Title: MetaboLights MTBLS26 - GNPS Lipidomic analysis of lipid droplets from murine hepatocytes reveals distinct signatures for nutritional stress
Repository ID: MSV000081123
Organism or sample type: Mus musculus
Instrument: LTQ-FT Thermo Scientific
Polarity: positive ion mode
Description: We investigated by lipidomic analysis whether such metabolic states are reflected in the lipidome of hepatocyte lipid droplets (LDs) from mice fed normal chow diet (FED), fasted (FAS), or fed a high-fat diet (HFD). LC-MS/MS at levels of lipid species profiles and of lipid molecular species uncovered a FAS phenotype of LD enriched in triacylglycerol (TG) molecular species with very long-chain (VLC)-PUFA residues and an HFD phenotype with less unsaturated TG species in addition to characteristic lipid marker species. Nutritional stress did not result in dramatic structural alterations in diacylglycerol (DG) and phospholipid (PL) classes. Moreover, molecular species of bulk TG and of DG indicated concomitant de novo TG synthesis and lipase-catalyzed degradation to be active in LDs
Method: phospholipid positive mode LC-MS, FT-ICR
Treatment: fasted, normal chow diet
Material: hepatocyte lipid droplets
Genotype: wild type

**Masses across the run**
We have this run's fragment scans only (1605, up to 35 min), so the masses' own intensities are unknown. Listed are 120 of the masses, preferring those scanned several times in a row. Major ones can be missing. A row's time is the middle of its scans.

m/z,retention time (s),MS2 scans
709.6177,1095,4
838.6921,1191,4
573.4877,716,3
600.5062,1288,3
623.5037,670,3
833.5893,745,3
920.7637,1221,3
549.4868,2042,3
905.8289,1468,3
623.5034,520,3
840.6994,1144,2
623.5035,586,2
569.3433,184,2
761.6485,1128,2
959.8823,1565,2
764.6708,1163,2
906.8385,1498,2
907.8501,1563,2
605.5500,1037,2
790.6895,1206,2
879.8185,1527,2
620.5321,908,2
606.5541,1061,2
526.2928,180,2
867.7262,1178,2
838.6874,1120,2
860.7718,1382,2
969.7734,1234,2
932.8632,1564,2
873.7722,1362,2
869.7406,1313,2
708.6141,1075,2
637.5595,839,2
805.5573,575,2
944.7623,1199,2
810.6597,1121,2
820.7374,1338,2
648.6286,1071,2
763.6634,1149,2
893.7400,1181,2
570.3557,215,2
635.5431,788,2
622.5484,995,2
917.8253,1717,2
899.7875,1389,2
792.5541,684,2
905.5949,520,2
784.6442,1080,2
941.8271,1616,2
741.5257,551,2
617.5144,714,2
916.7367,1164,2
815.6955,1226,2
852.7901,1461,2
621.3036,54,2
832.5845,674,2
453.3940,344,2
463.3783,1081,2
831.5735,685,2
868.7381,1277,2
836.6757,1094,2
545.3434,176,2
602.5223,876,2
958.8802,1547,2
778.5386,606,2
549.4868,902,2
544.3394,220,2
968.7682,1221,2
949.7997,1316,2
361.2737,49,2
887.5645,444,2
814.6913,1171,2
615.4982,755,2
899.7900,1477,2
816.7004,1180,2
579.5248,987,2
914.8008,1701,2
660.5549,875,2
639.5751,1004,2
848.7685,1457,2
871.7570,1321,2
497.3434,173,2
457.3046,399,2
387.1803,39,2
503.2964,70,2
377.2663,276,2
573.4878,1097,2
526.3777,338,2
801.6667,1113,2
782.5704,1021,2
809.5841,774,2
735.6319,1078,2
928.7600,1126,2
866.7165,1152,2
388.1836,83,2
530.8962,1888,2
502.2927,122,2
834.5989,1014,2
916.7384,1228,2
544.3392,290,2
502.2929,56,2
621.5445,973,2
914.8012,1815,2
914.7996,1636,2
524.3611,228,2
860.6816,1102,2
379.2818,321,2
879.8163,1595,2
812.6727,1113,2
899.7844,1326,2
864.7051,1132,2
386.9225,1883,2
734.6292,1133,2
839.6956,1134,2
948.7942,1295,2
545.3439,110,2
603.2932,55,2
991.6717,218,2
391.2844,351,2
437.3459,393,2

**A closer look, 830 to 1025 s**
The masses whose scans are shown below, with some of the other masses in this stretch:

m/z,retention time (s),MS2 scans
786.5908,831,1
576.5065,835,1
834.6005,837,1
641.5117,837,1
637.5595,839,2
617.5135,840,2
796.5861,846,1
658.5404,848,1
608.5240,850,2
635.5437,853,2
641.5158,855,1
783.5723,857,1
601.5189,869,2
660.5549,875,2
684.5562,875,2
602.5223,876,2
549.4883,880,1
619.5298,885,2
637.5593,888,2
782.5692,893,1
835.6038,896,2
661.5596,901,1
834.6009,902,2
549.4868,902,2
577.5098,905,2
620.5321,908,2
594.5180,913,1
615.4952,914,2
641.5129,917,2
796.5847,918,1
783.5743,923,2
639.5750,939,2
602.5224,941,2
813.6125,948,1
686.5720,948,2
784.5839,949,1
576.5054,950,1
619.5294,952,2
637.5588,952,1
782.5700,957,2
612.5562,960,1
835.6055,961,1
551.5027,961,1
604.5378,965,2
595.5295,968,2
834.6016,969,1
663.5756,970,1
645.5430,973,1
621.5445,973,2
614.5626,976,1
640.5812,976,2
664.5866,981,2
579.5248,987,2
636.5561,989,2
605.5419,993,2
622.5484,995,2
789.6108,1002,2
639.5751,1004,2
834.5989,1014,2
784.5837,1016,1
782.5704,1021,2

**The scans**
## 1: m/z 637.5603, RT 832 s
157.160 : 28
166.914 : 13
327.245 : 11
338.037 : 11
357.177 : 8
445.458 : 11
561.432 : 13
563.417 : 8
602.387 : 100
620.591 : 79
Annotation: Tentative composition C39H74NO5+. What was isolated is the M+1 isotope of that ion.

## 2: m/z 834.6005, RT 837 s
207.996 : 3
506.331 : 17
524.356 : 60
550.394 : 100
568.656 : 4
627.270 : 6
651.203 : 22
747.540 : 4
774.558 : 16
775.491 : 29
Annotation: A weak lead: PC 40:5;O, C48H86NO9P, [M+H-H2O]+.

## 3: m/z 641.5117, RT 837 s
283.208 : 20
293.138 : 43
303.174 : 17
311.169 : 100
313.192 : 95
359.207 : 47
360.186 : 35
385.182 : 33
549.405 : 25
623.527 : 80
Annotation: Tentative composition C39H70NaO5+. Another ion of the same compound would help confirm this. Much of the strong signal is not assigned to this ion.

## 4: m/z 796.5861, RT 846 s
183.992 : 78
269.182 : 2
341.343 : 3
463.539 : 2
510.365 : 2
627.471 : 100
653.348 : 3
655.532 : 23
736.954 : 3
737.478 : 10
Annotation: Tentative composition C45H83NO8P+. A better scan would help confirm this. Estimated probability 0.84.

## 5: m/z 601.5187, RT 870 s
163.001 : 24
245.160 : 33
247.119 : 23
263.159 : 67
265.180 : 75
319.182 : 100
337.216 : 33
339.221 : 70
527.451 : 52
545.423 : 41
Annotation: Tentative composition C39H69O4+. A better scan would help confirm this. Much of the strong signal is not assigned to this ion.

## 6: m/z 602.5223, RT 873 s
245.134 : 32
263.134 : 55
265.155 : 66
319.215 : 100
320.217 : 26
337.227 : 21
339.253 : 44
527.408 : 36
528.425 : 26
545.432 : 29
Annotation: Tentative composition C39H69O4+. What was isolated is the M+1 isotope of that ion.

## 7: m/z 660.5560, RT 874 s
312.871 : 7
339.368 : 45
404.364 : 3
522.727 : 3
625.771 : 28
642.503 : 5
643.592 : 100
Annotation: Reads as inorganic or metal-containing ion. Estimated probability 0.65.

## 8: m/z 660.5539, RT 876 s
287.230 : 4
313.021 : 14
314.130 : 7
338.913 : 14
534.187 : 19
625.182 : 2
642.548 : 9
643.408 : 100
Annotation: Tentative composition C41H74NO5+. A better scan would help confirm this. Much of the strong signal is not assigned to this ion.

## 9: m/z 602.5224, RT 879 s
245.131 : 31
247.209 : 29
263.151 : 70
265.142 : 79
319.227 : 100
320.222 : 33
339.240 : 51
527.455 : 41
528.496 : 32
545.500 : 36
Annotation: Tentative composition C39H69O4+. What was isolated is the M+1 isotope of that ion.

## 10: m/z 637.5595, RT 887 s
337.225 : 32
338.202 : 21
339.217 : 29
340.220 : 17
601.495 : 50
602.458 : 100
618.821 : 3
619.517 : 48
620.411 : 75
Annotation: Tentative composition C39H74NO5+. What was isolated is the M+1 isotope of that ion.

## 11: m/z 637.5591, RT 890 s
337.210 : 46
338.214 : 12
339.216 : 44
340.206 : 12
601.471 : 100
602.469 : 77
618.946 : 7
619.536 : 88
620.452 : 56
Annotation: Tentative composition C39H74NO5+. What was isolated is the M+1 isotope of that ion.

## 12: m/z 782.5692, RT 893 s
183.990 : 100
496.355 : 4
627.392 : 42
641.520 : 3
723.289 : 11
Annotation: Tentative composition C44H81NO8P+. Much of the strong signal is not assigned to this ion.

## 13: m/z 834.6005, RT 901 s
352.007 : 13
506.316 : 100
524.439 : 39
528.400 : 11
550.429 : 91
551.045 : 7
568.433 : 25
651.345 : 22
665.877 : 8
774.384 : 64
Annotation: Tentative composition C46H86NNaO8P+. Another ion of the same compound would help confirm this.

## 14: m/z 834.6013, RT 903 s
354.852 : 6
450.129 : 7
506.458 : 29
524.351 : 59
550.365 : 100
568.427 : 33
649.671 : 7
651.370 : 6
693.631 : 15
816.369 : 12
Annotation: A weak lead: PC 38:3, C46H86NO8P, [M+Na]+. Another ion of the same compound would help confirm this. Estimated probability 0.54.

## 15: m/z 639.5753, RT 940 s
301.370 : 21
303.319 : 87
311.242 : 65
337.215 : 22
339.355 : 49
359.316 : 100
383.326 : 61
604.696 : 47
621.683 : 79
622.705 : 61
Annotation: Tentative composition C39H76NO5+. What was isolated is the M+1 isotope of that ion.

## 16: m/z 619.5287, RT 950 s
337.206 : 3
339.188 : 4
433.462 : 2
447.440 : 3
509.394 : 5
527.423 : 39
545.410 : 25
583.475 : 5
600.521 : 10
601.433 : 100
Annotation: Tentative composition C39H71O5+. Another ion of the same compound would help confirm this. Much of the strong signal is not assigned to this ion.

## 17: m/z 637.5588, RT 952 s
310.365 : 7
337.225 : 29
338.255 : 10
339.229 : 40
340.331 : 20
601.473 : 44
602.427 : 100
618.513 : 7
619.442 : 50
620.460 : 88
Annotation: Tentative composition C39H74NO5+. What was isolated is the M+1 isotope of that ion.

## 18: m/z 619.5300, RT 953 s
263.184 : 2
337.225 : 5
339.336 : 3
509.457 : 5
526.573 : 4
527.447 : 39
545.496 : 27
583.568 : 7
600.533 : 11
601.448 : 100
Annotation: Tentative composition C39H71O5+. Another ion of the same compound would help confirm this. Much of the strong signal is not assigned to this ion.

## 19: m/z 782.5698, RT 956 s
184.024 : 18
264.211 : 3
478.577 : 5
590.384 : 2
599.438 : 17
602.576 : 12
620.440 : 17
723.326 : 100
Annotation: Tentative composition C44H81NO8P+. Much of the strong signal is not assigned to this ion.

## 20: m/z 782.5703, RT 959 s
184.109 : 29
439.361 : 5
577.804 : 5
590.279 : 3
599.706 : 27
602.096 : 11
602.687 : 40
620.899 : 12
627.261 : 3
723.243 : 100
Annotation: Tentative composition C44H81NO8P+. Much of the strong signal is not assigned to this ion.

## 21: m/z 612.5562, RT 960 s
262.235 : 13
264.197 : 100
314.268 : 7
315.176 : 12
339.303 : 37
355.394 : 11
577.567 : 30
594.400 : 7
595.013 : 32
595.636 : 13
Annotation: Tentative composition C37H74NO5+. Much of the strong signal is not assigned to this ion.

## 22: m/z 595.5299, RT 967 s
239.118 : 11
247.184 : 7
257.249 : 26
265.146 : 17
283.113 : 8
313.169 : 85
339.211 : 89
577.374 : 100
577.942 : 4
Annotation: Tentative composition C37H71O5+. Much of the strong signal is not assigned to this ion.

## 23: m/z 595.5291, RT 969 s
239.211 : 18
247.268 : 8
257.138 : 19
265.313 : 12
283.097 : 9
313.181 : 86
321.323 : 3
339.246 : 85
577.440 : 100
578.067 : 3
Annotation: Tentative composition C37H71O5+. Another ion of the same compound would help confirm this. Much of the strong signal is not assigned to this ion.

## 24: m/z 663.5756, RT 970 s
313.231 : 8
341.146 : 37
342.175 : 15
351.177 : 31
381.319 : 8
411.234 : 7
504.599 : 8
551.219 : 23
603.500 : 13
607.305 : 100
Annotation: Tentative composition C41H76NO5+. What was isolated is the M+1 isotope of that ion.

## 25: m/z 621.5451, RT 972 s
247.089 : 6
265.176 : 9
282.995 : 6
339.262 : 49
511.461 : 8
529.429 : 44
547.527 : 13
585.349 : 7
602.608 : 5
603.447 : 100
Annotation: Tentative composition C39H73O5+. Another ion of the same compound would help confirm this. Much of the strong signal is not assigned to this ion.

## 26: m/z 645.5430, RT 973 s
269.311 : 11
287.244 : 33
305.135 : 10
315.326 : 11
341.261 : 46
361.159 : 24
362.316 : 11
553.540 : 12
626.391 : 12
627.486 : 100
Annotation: Tentative composition C39H74NaO5+. Another ion of the same compound would help confirm this. Much of the strong signal is not assigned to this ion.

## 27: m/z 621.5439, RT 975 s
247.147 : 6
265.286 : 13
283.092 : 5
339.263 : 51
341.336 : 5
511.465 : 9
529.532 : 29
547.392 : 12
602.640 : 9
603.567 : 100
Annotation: Tentative composition C39H73O5+. Another ion of the same compound would help confirm this. Much of the strong signal is not assigned to this ion.

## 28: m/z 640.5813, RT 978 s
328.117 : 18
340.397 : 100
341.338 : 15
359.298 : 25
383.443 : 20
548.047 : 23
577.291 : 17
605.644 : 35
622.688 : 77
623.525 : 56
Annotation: Tentative composition C39H78NO5+. A better scan would help confirm this. Much of the strong signal is not assigned to this ion.

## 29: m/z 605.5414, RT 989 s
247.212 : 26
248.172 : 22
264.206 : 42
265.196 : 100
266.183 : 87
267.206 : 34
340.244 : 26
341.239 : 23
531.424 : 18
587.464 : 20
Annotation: Tentative composition C39H71O4+. What was isolated is the M+2 isotope of that ion.

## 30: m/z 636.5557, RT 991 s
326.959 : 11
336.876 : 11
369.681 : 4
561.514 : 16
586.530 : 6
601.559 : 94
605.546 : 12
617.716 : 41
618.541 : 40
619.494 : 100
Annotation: Reads as inorganic or metal-containing ion. Estimated probability 0.65.

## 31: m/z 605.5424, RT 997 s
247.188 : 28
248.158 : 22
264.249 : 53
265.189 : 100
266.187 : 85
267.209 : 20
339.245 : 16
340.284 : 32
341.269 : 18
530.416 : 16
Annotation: Tentative composition C39H71O4+. What was isolated is the M+2 isotope of that ion.

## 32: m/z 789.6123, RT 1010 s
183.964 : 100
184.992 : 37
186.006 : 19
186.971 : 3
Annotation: Tentative composition C43H86N2O8P+.

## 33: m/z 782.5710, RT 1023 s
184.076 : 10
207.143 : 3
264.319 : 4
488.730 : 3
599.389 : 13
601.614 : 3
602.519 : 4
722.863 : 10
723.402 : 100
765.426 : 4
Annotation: Tentative composition C44H81NO8P+. Much of the strong signal is not assigned to this ion.

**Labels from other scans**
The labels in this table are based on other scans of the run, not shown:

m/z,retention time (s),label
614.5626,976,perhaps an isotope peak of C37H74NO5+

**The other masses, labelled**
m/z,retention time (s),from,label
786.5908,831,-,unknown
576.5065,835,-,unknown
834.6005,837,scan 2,"tentatively PC 40:5;O, C48H86NO9P [M+H-H2O]+"
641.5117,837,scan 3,tentatively C39H70NaO5+ (the spectrum may be mixed)
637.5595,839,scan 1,perhaps an isotope peak of C39H74NO5+
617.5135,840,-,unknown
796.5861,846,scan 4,tentatively C45H83NO8P+
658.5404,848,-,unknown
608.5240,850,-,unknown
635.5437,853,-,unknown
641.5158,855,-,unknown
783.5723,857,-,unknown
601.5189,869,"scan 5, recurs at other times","tentatively C39H69O4+ (the spectrum may be mixed) (perhaps background, or a peak's tail)"
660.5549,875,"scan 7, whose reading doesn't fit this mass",unknown
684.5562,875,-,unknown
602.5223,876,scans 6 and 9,perhaps an isotope peak of C39H69O4+
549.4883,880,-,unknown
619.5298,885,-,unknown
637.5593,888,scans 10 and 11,perhaps an isotope peak of C39H74NO5+
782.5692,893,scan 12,tentatively C44H81NO8P+ (the spectrum may be mixed)
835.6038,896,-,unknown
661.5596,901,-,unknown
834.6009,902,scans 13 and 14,"tentatively PC 38:3, C46H86NO8P [M+Na]+"
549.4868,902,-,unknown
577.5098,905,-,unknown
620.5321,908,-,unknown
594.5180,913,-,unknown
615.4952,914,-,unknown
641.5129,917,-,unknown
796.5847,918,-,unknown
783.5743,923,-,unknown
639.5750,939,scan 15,perhaps an isotope peak of C39H76NO5+
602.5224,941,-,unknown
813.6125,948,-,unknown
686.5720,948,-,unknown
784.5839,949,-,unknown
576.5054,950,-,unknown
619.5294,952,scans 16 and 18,tentatively C39H71O5+ (the spectrum may be mixed)
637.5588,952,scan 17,perhaps an isotope peak of C39H74NO5+
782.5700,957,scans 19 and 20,tentatively C44H81NO8P+ (the spectrum may be mixed)
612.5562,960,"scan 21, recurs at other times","tentatively C37H74NO5+ (the spectrum may be mixed) (perhaps background, or a peak's tail)"
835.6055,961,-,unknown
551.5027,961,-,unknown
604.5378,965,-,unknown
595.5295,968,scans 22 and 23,tentatively C37H71O5+ (the spectrum may be mixed)
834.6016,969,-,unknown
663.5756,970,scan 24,perhaps an isotope peak of C41H76NO5+
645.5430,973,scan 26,tentatively C39H74NaO5+ (the spectrum may be mixed)
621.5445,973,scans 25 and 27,tentatively C39H73O5+ (the spectrum may be mixed)
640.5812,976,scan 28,tentatively C39H78NO5+ (the spectrum may be mixed)
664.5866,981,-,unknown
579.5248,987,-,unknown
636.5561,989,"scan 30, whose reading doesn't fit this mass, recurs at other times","unknown (perhaps background, or a peak's tail)"
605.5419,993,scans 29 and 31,perhaps an isotope peak of C39H71O4+
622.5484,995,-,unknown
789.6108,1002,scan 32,tentatively C43H86N2O8P+
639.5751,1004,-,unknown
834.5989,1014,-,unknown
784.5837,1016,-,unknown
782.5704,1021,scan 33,tentatively C44H81NO8P+ (the spectrum may be mixed)